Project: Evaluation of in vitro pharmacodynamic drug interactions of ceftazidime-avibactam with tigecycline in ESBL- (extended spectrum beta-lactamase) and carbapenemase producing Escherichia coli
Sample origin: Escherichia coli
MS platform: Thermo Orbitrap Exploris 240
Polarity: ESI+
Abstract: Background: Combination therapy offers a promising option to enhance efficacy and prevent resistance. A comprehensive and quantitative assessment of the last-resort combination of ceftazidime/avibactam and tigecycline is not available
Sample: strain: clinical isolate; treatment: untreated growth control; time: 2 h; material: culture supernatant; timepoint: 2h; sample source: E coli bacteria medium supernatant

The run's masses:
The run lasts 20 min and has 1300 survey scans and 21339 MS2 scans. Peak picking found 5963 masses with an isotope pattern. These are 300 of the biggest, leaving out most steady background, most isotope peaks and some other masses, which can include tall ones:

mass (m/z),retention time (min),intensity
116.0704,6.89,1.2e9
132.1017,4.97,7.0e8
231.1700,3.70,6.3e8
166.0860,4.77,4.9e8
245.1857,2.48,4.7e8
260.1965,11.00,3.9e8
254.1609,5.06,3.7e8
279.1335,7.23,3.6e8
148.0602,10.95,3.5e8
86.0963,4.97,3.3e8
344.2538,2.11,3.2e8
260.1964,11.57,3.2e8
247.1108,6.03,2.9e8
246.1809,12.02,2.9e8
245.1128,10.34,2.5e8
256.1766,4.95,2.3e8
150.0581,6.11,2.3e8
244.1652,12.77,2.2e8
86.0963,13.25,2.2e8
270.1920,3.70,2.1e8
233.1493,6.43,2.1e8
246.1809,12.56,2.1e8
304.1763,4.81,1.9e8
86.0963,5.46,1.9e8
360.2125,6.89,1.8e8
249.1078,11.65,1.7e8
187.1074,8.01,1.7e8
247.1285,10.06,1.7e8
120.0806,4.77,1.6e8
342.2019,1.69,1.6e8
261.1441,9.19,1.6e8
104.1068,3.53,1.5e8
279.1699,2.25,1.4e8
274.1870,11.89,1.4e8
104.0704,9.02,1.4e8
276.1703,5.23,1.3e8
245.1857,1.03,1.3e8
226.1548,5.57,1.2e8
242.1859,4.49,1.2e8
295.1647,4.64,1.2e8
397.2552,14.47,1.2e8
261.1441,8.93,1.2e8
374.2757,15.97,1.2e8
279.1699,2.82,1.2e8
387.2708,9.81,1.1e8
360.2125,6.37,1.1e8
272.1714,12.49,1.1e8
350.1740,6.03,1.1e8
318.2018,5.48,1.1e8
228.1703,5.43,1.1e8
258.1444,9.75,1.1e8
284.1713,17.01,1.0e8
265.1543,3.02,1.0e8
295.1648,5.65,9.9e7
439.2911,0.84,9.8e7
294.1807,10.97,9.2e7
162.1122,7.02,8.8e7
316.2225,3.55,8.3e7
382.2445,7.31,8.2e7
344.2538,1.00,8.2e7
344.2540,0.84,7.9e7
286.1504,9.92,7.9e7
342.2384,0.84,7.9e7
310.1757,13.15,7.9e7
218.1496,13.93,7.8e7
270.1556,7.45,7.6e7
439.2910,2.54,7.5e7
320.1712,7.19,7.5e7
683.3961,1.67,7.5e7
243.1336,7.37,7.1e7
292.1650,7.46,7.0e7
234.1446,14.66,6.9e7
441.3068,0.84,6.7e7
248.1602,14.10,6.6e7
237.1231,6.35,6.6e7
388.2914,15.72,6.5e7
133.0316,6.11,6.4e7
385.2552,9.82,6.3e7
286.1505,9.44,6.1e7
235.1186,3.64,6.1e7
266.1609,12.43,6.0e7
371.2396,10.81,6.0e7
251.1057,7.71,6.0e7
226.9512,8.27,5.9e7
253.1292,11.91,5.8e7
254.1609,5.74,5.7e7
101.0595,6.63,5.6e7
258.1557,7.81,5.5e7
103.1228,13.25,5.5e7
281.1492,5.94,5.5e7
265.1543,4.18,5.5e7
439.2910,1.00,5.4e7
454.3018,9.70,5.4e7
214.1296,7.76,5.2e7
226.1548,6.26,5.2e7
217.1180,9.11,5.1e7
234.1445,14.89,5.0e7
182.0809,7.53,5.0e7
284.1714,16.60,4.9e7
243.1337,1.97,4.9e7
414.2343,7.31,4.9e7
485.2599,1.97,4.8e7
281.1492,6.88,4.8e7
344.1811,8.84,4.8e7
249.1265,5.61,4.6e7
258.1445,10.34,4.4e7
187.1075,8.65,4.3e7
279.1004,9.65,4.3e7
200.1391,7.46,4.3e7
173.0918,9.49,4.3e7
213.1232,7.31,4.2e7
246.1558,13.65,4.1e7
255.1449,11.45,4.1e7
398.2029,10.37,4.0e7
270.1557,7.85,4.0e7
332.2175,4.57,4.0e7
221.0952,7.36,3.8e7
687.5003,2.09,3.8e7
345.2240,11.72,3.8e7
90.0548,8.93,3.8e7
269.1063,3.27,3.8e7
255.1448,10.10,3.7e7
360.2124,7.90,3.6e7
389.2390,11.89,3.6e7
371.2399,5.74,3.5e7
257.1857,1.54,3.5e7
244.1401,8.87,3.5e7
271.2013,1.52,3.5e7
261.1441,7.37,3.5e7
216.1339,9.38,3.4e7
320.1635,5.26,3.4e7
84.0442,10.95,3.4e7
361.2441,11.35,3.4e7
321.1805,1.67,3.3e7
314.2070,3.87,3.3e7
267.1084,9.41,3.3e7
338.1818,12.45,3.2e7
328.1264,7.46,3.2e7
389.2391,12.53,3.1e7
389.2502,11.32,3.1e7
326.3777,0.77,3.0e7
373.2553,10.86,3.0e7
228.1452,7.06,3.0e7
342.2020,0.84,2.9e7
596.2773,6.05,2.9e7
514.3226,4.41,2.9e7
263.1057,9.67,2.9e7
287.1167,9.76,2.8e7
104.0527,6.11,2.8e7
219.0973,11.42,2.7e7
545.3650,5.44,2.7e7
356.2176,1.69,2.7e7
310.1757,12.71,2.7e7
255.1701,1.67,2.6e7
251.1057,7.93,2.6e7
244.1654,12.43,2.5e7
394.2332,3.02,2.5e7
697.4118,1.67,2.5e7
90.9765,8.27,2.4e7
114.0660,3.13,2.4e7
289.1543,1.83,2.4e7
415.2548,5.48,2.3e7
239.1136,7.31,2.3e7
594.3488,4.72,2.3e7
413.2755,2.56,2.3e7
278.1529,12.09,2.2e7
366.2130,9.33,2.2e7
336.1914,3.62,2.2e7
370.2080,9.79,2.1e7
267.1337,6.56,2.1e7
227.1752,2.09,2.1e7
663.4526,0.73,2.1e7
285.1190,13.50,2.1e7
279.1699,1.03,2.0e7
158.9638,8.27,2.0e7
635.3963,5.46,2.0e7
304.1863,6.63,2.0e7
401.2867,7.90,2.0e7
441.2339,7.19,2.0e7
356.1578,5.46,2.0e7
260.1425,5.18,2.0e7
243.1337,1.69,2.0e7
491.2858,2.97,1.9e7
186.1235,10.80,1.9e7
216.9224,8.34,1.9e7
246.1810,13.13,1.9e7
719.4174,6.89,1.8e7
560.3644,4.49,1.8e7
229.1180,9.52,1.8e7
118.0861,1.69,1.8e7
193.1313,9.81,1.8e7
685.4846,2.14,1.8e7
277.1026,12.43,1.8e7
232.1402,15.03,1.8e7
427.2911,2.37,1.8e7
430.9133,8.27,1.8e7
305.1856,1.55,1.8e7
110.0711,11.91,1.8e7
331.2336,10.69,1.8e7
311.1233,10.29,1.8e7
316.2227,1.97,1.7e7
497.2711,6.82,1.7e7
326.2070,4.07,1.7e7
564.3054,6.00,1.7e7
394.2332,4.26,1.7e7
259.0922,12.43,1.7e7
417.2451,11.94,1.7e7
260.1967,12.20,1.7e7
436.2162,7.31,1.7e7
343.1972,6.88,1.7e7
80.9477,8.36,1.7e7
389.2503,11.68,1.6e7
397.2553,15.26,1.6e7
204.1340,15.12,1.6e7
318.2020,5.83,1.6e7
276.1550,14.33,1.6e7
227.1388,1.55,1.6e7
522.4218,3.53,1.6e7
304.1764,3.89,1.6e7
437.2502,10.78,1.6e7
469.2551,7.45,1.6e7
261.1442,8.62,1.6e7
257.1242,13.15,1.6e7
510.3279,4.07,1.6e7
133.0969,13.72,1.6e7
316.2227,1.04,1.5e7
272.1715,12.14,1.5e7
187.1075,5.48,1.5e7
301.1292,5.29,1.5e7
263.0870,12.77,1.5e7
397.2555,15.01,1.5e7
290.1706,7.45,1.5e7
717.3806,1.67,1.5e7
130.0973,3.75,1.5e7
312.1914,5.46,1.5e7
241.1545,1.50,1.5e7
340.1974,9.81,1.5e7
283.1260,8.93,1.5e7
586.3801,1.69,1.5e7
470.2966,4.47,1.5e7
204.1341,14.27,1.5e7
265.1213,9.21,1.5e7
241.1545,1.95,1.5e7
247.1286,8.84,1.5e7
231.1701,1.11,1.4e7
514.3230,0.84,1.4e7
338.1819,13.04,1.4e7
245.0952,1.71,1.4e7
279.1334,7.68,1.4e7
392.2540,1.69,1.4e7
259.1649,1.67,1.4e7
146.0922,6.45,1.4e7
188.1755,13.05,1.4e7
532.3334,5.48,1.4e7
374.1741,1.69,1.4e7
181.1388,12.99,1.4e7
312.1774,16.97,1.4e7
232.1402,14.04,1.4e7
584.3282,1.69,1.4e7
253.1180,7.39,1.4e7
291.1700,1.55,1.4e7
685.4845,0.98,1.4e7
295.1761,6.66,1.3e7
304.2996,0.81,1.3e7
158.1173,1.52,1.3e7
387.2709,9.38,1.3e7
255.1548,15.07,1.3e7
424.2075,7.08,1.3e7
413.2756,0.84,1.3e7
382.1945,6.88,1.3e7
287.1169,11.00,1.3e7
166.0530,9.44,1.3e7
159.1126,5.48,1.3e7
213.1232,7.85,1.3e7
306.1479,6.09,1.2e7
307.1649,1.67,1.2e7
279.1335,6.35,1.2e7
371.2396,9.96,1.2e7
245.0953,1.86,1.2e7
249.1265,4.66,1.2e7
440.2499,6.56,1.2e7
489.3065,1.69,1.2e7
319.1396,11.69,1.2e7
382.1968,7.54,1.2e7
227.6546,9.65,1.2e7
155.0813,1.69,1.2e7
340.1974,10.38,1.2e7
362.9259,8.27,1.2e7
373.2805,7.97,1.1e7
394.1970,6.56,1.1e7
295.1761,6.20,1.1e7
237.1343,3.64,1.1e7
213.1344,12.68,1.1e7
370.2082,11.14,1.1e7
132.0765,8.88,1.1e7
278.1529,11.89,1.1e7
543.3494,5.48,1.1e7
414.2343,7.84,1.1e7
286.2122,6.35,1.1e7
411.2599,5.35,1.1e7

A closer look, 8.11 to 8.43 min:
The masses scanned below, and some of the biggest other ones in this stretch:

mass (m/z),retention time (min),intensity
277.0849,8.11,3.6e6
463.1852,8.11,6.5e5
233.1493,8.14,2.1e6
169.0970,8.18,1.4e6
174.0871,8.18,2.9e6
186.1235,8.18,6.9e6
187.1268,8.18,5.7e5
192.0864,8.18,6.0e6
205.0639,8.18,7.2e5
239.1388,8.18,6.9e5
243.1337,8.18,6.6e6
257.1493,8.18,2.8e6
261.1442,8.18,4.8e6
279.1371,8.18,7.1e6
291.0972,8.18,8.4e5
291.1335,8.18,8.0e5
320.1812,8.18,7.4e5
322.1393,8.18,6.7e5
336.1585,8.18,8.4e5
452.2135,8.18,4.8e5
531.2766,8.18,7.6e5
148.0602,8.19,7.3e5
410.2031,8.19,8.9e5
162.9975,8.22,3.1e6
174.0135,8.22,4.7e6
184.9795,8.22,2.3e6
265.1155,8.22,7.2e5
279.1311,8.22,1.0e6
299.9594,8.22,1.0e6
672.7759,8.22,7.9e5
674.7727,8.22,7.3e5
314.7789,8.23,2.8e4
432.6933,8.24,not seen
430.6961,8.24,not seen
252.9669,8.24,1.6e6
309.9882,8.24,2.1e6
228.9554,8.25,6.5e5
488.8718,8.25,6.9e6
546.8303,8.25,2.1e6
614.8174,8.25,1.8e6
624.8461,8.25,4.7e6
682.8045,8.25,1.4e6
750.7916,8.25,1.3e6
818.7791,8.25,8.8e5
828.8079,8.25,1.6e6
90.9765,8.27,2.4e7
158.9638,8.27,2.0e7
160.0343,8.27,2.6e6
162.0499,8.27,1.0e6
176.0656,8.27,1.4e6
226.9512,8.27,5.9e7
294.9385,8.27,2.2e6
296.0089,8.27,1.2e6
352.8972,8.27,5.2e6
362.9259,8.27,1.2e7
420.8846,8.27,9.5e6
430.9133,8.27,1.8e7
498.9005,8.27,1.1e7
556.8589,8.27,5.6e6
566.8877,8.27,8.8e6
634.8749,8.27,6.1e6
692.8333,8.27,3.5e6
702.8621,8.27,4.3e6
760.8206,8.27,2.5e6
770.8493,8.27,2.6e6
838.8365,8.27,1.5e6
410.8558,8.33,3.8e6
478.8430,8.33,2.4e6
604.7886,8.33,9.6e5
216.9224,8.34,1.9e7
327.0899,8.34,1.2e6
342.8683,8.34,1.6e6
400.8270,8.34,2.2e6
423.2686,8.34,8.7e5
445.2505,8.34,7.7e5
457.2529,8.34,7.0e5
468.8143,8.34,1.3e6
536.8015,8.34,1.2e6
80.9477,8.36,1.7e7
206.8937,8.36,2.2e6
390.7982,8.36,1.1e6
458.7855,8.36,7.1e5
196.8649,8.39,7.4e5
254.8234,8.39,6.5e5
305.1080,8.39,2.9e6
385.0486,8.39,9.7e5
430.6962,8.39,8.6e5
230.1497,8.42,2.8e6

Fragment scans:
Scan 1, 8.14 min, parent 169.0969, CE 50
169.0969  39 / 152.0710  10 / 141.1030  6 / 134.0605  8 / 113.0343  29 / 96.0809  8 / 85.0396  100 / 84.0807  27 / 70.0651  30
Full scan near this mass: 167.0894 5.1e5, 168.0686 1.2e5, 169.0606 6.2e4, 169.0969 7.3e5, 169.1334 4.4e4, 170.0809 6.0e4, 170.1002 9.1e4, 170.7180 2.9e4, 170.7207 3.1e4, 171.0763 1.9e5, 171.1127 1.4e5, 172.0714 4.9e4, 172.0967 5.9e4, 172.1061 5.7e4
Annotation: The ion is C8H13N2O2+. Possibly formed in the source.
Peak assignments: 70.0651 = C4H8N+ (C4H5NO2 lost); 84.0807 = C5H10N+ (C3H3NO2 lost); 85.0396 = C3H5N2O+ (C5H8O lost); 96.0809 = C6H10N+ (C2H3NO2 lost); 113.0343 = C4H5N2O2+ (C4H8 lost); 134.0605 = C8H8NO+ (H2O + NH3 lost); 141.1030 = C7H13N2O+ (CO lost); 152.0710 = C8H10NO2+ (NH3 lost); 169.0969 = precursor

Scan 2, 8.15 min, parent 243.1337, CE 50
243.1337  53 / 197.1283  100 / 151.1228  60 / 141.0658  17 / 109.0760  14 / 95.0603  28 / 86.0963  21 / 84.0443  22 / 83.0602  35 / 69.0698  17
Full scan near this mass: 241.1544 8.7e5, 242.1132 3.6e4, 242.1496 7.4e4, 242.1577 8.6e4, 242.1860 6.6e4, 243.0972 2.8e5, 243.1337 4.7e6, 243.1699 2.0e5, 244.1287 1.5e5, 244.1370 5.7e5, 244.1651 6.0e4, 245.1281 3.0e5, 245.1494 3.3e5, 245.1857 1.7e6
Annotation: C11H19N2O4+; most likely C11H18N2O4 as [M+H]+. No structure assigned. Likely class: Carboxylic acids and derivatives.
Peak assignments: 69.0698 = C5H9+; 83.0602 = C4H7N2+; 84.0443 = C4H6NO+; 86.0963 = C5H12N+; 95.0603 = C5H7N2+; 109.0760 = C6H9N2+; 141.0658 = C6H9N2O2+; 151.1228 = C9H15N2+ (C2H4O4 lost); 197.1283 = C10H17N2O2+ (CH2O2 lost); 243.1337 = precursor

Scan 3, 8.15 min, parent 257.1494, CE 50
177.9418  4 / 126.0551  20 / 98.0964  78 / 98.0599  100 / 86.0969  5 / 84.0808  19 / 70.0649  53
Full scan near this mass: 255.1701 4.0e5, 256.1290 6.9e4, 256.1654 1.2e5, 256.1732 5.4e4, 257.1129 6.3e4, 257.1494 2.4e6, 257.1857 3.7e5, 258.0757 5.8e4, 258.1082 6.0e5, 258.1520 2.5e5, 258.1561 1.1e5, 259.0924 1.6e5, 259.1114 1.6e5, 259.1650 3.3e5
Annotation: The ion is C12H21N2O4+. Likely class: Carboxylic acids and derivatives.
Chance of each structure for C12H20N2O4 [M+H]+: CCC(C)C(NC(=O)C1CCCN1C=O)C(=O)O (in silico) (0.06); CC(C)CC(NC(=O)C1CCCN1C=O)C(=O)O (in silico) (0.04); something else (0.90)
Peak assignments: 70.0649 = C4H8N+; 84.0808 = C5H10N+; 86.0969 = C5H12N+; 98.0599 = C5H8NO+; 98.0964 = C6H12N+; 126.0551 = C6H8NO2+

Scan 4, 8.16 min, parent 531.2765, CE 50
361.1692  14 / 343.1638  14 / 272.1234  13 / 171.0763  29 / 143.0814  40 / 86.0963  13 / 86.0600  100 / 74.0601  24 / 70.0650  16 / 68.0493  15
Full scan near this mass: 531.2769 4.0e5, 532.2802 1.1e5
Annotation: C22H39N6O9+; most likely C22H38N6O9 as [M+H]+. No structure assigned.
Peak assignments: 68.0493 = C4H6N+; 70.0650 = C4H8N+; 74.0601 = C3H8NO+; 86.0600 = C4H8NO+; 86.0963 = C5H12N+; 143.0814 = C6H11N2O2+; 171.0763 = C7H11N2O3+; 272.1234 = C11H18N3O5+

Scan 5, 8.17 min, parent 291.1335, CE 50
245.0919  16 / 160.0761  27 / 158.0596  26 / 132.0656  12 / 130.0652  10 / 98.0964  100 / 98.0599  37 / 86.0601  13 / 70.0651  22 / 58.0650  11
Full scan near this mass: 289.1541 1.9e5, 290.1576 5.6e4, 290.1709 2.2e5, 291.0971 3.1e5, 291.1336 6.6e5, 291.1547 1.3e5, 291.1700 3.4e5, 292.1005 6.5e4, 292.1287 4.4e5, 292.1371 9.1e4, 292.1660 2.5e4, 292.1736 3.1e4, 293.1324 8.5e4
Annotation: C15H19N2O4+; most likely C15H18N2O4 as [M+H]+. No structure assigned. The spectrum may be mixed.
Peak assignments: 58.0650 = C3H8N+; 70.0651 = C4H8N+; 86.0601 = C4H8NO+; 98.0599 = C5H8NO+; 98.0964 = C6H12N+; 130.0652 = C9H8N+; 132.0656 = C5H10NO3+; 158.0596 = C10H8NO+; 160.0761 = C10H10NO+; 245.0919 = C13H13N2O3+ (C2H6O lost)

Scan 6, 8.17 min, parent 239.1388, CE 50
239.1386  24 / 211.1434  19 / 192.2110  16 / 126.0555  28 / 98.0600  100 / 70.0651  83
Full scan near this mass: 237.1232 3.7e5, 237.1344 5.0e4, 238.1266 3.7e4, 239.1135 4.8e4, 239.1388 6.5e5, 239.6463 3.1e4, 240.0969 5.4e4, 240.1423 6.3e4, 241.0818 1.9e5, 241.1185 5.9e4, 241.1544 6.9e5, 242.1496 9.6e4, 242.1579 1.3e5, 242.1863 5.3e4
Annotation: The ion is C12H19N2O3+.
Chance of each structure for C12H18N2O3 [M+H]+: O=C1CCCN1CC(=O)N1CC(O)(C2CC2)C1 (0.13); something else (0.87)
Peak assignments: 70.0651 = C4H8N+; 98.0600 = C5H8NO+; 126.0555 = C6H8NO2+; 211.1434 = C11H19N2O2+ (CO lost); 239.1386 = precursor

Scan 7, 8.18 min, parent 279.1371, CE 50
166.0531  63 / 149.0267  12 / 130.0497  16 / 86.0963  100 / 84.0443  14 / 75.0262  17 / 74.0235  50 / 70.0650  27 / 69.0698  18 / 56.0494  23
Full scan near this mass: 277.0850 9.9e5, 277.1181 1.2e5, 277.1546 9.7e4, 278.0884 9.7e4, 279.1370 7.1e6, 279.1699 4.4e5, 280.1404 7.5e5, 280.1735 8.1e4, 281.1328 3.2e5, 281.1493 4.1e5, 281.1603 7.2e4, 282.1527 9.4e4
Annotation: C11H23N2O4S+; most likely C11H22N2O4S as [M+H]+. No structure assigned. Likely class: Carboxylic acids and derivatives.
Chance of each structure for C11H22N2O4S [M+H]+: Ile-Met(O), CCC(C)C(N)C(=O)NC(CC[S+](C)[O-])C(=O)O (0.32); CC(C)CC(N)C(=O)NC(CCS(C)=O)C(=O)O (0.09); something else (0.59)
Peak assignments: 56.0494 = C3H6N+; 69.0698 = C5H9+; 70.0650 = C4H8N+; 74.0235 = C2H4NO2+; 84.0443 = C4H6NO+; 86.0963 = C5H12N+; 130.0497 = C5H8NO3+; 149.0267 = C5H9O3S+; 166.0531 = C5H12NO3S+

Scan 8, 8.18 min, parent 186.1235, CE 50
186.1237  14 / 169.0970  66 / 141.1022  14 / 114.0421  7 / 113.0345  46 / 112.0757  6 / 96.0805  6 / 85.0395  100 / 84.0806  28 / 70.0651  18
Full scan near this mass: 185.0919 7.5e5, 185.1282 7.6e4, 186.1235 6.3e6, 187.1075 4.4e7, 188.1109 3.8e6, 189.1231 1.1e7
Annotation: The ion is C8H16N3O2+. Likely class: Carboxylic acids and derivatives.
Chance of each structure for C8H15N3O2 [M+H]+: NCCCCC1NC(=O)CNC1=O (0.34); something else (0.66)
Peak assignments: 70.0651 = C4H8N+; 84.0806 = C5H10N+; 85.0395 = C3H5N2O+; 96.0805 = C6H10N+ (C2H6N2O2 lost); 112.0757 = C6H10NO+ (C2H6N2O lost); 113.0345 = C4H5N2O2+ (C4H11N lost); 141.1022 = C7H13N2O+ (CH3NO lost); 169.0970 = C8H13N2O2+ (NH3 lost); 186.1237 = precursor

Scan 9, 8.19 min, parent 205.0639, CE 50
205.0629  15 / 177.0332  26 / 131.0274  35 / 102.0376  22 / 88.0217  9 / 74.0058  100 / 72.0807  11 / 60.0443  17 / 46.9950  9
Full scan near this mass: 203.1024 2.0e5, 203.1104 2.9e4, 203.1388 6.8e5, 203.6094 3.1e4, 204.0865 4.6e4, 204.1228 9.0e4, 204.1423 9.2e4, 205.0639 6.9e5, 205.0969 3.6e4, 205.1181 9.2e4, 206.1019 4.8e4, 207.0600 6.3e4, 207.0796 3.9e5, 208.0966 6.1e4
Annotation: The ion is C7H13N2O3S+. Likely class: Carboxylic acids and derivatives.
Peak assignments: 46.9950 = CH3S+; 60.0443 = C2H6NO+; 72.0807 = C4H10N+; 74.0058 = C2H4NS+; 88.0217 = C3H6NS+; 102.0376 = C4H8NS+; 131.0274 = C4H7N2OS+ (C3H6O2 lost); 177.0332 = C5H9N2O3S+ (C2H4 lost); 205.0629 = precursor

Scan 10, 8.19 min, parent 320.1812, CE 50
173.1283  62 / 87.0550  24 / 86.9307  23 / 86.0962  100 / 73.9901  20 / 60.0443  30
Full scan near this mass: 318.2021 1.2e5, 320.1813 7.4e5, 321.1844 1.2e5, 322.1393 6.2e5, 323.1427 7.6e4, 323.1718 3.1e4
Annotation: C13H26N3O6+; most likely C13H25N3O6 as [M+H]+. No structure assigned. Likely class: Polypeptides.
Peak assignments: 60.0443 = C2H6NO+; 86.0962 = C5H12N+; 87.0550 = C3H7N2O+; 173.1283 = C8H17N2O2+

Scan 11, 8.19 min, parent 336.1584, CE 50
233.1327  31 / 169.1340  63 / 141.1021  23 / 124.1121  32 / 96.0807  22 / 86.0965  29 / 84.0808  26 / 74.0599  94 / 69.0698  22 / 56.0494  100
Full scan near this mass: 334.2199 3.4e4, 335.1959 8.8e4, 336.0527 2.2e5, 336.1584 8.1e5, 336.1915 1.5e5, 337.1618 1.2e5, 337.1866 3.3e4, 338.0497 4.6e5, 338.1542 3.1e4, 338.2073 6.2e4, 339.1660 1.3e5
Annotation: C13H26N3O5S+; most likely C13H25N3O5S as [M+H]+. No structure assigned. Likely class: Polypeptides.
Peak assignments: 56.0494 = C3H6N+; 69.0698 = C5H9+; 74.0599 = C3H8NO+; 84.0808 = C5H10N+; 86.0965 = C5H12N+; 96.0807 = C6H10N+; 124.1121 = C8H14N+; 141.1021 = C7H13N2O+; 169.1340 = C9H17N2O+

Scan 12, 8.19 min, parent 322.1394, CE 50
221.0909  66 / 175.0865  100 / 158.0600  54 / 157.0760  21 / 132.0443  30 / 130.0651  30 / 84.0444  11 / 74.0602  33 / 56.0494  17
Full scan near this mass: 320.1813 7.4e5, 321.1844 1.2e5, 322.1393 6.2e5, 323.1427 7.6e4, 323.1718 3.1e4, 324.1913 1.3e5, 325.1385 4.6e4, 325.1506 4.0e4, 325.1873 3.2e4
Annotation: C15H20N3O5+; most likely C15H19N3O5 as [M+H]+. No structure assigned.
Chance of each structure for C15H19N3O5 [M+H]+: CC(O)C(N)C(=O)NC(CC1C(=O)Nc2ccccc21)C(=O)O (in silico) (0.11); CC(O)C(NC(=O)C(N)CC1C(=O)Nc2ccccc21)C(=O)O (in silico) (0.08); something else (0.81)
Peak assignments: 56.0494 = C3H6N+; 74.0602 = C3H8NO+; 84.0444 = C4H6NO+; 130.0651 = C9H8N+; 132.0443 = C8H6NO+; 157.0760 = C10H9N2+; 158.0600 = C10H8NO+; 175.0865 = C10H11N2O+; 221.0909 = C11H13N2O3+

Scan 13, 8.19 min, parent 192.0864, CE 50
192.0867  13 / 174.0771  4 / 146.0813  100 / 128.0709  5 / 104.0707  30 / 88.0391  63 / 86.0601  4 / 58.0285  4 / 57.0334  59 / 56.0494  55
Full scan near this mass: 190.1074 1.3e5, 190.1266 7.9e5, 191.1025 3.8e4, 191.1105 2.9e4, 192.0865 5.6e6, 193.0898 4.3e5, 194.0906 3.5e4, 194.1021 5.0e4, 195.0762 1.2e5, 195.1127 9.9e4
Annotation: C7H14NO5+; most likely C7H13NO5 as [M+H]+. No structure assigned. Likely class: Carboxylic acids and derivatives.
Chance of each structure for C7H13NO5 [M+H]+: CC1(C(=O)O)NC(CO)(CO)CO1 (0.34); something else (0.66)
Peak assignments: 56.0494 = C3H6N+; 57.0334 = C3H5O+; 58.0285 = C2H4NO+; 86.0601 = C4H8NO+; 88.0391 = C3H6NO2+; 104.0707 = C4H10NO2+ (C3H4O3 lost); 128.0709 = C6H10NO2+ (CH2O2 + H2O lost); 146.0813 = C6H12NO3+ (CH2O2 lost); 192.0867 = precursor

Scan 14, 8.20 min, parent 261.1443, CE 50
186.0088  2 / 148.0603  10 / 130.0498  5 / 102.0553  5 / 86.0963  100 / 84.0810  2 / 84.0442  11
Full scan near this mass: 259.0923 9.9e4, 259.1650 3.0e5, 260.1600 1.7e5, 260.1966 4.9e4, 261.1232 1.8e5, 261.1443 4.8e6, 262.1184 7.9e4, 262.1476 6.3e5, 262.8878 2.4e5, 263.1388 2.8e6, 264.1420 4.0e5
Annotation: [M+H]+ of Leu-Glu (C11H20N2O5); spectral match. CC(C)CC(N)C(=O)NC(CCC(=O)O)C(=O)O Could also be Isoleucylglutamate (CCC(C)C(N)C(=O)NC(CCC(=O)O)C(=O)O).
Peak assignments: 84.0442 = C4H6NO+; 84.0810 = C5H10N+; 86.0963 = C5H12N+; 102.0553 = C4H8NO2+; 130.0498 = C5H8NO3+; 148.0603 = C5H10NO4+

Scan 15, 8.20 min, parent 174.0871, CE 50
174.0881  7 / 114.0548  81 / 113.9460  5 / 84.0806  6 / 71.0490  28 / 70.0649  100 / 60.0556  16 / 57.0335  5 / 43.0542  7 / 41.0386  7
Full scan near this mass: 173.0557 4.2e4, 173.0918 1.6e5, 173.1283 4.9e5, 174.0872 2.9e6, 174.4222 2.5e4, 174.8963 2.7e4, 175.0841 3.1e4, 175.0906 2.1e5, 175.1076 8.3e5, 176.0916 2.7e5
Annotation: [M+H]+ of C6H11N3O3; best candidate, uncertain: 2-oxoarginine, N=C(N)NCCCC(=O)C(=O)O. Likely class: Carboxylic acids and derivatives.
Chance of each structure for C6H11N3O3 [M+H]+: 2-oxoarginine, N=C(N)NCCCC(=O)C(=O)O (0.68); something else (0.32)
Peak assignments: 41.0386 = C3H5+; 43.0542 = C3H7+; 57.0335 = C3H5O+; 70.0649 = C4H8N+; 71.0490 = C4H7O+; 84.0806 = C5H10N+ (CH2N2O3 lost); 114.0548 = C5H8NO2+ (CH4N2O lost); 174.0881 = precursor

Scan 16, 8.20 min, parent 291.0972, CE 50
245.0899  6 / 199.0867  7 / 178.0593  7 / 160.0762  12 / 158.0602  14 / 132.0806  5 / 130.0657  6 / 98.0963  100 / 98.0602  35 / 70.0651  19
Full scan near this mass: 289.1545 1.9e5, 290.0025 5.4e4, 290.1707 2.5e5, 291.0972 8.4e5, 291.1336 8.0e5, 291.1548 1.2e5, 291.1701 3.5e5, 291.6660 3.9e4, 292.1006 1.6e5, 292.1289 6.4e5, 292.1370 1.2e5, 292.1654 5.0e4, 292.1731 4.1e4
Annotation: The ion is C14H15N2O5+. A better scan would help confirm this. The spectrum may be mixed.

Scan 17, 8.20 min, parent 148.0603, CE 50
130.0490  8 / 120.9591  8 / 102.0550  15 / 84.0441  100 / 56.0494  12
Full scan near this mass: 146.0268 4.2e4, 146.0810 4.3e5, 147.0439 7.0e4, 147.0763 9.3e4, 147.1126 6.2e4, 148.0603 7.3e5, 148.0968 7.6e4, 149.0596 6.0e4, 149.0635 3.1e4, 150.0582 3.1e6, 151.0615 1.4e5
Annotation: [M+H]+ of C5H9NO4: glutamic acid, NC(CCC(=O)O)C(=O)O. Likely class: Carboxylic acids and derivatives.
Chance of each structure for C5H9NO4 [M+H]+: glutamic acid, NC(CCC(=O)O)C(=O)O (0.92); something else (0.08)
Peak assignments: 56.0494 = C3H6N+ (C2H4O4 lost); 84.0441 = C4H6NO+ (CH2O2 + H2O lost); 102.0550 = C4H8NO2+ (CH2O2 lost); 130.0490 = C5H8NO3+ (H2O lost)

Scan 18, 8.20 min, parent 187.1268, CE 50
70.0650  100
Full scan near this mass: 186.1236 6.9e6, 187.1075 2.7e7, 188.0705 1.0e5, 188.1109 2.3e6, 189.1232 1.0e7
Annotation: C8H16N3O2+; most likely C8H15N3O2 as [M+H]+. No structure assigned. What was isolated is the M+1 isotope of that ion. The spectrum may be mixed.

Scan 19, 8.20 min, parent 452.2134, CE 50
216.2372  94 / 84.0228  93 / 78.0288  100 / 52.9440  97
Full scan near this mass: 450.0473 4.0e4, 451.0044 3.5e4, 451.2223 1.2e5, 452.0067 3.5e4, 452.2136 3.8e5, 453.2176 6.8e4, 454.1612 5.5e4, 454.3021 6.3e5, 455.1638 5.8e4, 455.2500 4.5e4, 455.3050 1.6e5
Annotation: The ion is C20H30N5O7+. A better scan would help confirm this. Some main peaks are unassigned, so the spectrum may be mixed.

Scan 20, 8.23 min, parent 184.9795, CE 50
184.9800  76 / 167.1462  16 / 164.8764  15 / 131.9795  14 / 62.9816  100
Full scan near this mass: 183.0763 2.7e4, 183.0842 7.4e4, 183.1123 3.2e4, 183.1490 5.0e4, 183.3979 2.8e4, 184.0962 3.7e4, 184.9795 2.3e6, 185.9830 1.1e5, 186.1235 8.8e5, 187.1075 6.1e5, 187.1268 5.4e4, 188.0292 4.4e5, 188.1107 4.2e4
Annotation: Likely inorganic or metal-containing ion.

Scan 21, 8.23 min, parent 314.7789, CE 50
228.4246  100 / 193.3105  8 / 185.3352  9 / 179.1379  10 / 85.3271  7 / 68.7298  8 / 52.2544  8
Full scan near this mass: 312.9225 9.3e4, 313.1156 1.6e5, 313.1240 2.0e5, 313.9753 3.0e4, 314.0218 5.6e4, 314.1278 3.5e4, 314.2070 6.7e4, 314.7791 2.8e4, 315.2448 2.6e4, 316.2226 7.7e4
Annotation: Likely inorganic or metal-containing ion. A better scan would help confirm this.

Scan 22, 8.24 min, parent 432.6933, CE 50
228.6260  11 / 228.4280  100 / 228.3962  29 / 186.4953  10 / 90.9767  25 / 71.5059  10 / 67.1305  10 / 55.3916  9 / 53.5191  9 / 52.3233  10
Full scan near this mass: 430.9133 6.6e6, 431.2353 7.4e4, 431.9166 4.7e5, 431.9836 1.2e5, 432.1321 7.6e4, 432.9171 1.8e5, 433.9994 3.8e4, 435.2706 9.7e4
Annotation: Likely inorganic or metal-containing ion. A better scan would help confirm this.

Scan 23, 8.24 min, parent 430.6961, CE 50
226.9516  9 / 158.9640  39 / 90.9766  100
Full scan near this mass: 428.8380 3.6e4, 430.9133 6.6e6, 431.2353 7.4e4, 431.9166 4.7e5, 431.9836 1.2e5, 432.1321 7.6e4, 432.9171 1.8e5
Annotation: Likely inorganic or metal-containing ion.

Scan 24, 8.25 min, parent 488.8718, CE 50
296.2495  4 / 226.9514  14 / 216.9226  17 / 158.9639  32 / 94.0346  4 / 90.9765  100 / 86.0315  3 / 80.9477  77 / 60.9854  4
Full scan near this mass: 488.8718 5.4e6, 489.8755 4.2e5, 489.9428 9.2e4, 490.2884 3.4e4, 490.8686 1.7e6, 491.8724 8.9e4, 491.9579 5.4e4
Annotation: Likely inorganic or metal-containing ion.

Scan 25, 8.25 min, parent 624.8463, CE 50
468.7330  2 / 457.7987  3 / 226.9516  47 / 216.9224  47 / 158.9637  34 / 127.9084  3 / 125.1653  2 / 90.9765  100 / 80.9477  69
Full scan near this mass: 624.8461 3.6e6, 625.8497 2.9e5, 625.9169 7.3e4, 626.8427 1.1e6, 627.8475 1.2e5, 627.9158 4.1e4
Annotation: Likely inorganic or metal-containing ion.

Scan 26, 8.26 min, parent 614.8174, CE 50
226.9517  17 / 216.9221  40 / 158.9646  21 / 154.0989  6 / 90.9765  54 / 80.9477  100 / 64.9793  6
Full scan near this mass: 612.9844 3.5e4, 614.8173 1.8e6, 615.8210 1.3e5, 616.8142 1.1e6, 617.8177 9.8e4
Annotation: Likely inorganic or metal-containing ion.

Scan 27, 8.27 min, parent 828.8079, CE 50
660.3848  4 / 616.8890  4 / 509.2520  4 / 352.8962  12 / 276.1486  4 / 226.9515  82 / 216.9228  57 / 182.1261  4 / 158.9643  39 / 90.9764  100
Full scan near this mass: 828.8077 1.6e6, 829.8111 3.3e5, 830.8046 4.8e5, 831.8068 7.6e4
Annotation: Likely salt cluster ion: C11H11O22ClNa13+.

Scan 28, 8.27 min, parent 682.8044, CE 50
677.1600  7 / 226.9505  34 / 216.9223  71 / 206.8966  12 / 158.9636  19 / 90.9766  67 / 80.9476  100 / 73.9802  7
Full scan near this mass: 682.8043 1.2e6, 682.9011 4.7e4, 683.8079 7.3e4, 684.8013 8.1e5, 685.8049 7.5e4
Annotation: Likely inorganic or metal-containing ion.

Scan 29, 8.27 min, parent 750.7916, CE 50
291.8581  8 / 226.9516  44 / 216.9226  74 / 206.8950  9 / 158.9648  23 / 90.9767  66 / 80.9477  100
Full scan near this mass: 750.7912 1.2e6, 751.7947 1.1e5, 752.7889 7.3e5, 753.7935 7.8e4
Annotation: Likely salt cluster ion: C9H9O18Cl2Na12+.

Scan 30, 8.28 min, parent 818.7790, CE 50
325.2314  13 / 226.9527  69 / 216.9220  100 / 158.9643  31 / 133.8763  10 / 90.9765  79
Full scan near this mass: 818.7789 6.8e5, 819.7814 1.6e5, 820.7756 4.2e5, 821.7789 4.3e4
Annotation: Likely salt cluster ion: C10H10O20Cl2Na13+.

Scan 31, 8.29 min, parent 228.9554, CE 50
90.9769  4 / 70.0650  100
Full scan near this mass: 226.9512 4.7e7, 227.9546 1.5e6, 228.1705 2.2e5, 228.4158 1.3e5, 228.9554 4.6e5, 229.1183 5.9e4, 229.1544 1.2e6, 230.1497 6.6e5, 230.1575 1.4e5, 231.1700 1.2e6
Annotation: Likely inorganic or metal-containing ion. A better scan would help confirm this. The spectrum may be mixed.

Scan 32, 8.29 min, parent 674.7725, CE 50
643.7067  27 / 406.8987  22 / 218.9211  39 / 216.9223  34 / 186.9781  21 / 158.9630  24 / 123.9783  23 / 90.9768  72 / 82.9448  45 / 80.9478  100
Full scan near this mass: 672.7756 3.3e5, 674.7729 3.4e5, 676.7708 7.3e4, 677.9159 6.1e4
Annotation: Likely inorganic or metal-containing ion.

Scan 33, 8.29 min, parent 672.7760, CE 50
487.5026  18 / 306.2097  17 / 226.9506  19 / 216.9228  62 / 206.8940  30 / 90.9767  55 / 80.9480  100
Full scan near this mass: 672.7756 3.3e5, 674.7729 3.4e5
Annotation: Likely inorganic or metal-containing ion.

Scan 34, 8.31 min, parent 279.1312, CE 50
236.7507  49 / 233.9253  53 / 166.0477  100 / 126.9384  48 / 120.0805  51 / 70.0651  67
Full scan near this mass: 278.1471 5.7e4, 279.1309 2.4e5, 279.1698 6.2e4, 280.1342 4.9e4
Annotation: The ion is C12H20N2NaO4+. This ion alone may not settle the call.
Peak assignments: 70.0651 = C4H8N+; 120.0805 = C8H10N+; 166.0477 = C6H9NNaO3+

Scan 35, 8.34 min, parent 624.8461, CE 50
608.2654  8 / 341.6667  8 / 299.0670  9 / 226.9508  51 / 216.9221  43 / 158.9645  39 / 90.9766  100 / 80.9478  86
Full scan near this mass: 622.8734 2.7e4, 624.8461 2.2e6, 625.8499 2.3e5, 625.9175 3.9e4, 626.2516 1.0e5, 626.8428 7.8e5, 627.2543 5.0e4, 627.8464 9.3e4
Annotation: Likely inorganic or metal-containing ion.

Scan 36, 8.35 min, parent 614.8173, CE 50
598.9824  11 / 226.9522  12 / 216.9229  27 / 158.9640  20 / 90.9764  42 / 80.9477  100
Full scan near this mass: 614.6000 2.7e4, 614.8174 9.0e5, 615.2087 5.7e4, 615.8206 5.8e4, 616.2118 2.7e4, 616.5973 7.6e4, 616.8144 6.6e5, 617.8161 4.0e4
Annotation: Likely inorganic or metal-containing ion.

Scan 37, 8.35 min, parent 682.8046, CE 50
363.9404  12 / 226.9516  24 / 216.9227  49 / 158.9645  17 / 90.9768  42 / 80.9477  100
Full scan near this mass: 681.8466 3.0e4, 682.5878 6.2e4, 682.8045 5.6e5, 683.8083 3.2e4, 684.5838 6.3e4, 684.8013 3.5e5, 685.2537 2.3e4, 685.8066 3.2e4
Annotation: Likely inorganic or metal-containing ion.

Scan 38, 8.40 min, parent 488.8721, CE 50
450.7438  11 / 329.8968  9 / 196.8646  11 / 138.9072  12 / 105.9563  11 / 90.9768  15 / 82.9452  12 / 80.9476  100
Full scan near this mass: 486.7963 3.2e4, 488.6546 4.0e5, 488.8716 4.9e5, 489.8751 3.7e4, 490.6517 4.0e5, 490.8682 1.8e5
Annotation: Likely inorganic or metal-containing ion.

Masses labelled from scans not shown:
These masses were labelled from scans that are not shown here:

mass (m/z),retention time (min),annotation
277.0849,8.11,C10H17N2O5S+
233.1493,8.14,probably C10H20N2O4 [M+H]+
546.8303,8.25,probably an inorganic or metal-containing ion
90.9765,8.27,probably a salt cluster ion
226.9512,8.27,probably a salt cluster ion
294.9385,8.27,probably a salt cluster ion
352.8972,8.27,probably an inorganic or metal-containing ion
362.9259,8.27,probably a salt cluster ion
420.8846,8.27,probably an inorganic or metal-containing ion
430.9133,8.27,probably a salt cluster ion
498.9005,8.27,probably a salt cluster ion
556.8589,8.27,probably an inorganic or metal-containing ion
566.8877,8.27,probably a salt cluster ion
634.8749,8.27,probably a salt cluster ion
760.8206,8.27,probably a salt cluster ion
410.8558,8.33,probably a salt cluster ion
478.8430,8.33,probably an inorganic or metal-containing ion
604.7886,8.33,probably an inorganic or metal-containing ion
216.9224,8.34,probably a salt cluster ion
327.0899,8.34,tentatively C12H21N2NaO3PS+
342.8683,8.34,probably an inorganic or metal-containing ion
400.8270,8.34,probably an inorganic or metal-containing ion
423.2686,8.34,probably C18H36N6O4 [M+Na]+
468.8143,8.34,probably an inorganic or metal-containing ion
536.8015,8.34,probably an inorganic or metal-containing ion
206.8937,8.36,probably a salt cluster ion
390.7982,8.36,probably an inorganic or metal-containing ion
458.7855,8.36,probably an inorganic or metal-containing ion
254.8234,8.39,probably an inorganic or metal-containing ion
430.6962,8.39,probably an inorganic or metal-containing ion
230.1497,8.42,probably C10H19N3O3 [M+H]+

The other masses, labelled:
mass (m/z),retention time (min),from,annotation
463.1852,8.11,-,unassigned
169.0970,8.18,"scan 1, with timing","C8H13N2O2+, probably an in-source fragment of the molecule that gives 186.1235 (C8H16N3O2+)"
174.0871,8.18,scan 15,"tentatively 2-oxoarginine, C6H11N3O3 [M+H]+"
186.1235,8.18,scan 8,C8H16N3O2+
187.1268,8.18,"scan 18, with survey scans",probably an isotope peak of 186.1235
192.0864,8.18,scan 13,probably C7H13NO5 [M+H]+
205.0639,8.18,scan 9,C7H13N2O3S+
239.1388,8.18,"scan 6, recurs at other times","C12H19N2O3+ (perhaps background, or a peak's tail)"
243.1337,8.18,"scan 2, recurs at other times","probably C11H18N2O4 [M+H]+ (perhaps background, or a peak's tail)"
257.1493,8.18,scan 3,C12H21N2O4+
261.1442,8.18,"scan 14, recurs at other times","putatively Leu-Glu or an isomer, C11H20N2O5 [M+H]+ (perhaps background, or a peak's tail)"
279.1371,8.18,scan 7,probably C11H22N2O4S [M+H]+
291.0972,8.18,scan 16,probably C14H15N2O5+ (the spectrum may be mixed)
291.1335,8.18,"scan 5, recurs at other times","probably C15H18N2O4 [M+H]+ (the spectrum may be mixed) (perhaps background, or a peak's tail)"
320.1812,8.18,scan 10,probably C13H25N3O6 [M+H]+
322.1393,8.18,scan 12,probably C15H19N3O5 [M+H]+
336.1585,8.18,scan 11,probably C13H25N3O5S [M+H]+
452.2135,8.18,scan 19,probably C20H30N5O7+ (the spectrum may be mixed)
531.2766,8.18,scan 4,probably C22H38N6O9 [M+H]+
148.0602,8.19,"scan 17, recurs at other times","glutamic acid, C5H9NO4 [M+H]+ (perhaps background, or a peak's tail)"
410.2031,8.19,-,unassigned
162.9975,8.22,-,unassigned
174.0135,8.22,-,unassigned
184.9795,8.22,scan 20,probably an inorganic or metal-containing ion
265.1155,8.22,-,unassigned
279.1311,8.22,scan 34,probably C12H20N2NaO4+
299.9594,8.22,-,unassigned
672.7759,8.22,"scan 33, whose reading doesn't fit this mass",unassigned
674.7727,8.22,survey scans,probably an isotope peak of 672.7759
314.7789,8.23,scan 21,probably an inorganic or metal-containing ion
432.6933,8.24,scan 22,"probably an inorganic or metal-containing ion (not in the survey scan, so doubtful)"
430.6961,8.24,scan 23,"probably an inorganic or metal-containing ion (not in the survey scan, so doubtful)"
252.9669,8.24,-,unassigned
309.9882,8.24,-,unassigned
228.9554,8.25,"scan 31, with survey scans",probably an isotope peak of 226.9512
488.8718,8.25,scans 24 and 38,probably an inorganic or metal-containing ion
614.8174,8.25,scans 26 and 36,probably an inorganic or metal-containing ion
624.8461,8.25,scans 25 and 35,probably an inorganic or metal-containing ion
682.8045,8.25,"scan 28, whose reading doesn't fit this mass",unassigned
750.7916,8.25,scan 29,probably a salt cluster ion
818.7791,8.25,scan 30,probably a salt cluster ion
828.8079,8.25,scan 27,probably a salt cluster ion
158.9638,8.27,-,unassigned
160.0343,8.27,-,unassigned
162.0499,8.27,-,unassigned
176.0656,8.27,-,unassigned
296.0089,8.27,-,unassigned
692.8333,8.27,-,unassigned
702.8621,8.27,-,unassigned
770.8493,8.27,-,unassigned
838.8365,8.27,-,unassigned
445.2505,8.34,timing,probably [M+2Na-H]+ of the molecule that gives 423.2686 (C18H36N6O4)
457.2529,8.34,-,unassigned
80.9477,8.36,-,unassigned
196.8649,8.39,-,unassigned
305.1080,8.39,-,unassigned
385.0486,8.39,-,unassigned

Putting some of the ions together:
- At 8.34 min, 2 masses probably come from one molecule, C18H36N6O4: 423.2686 [M+Na]+ and 445.2505 [M+2Na-H]+.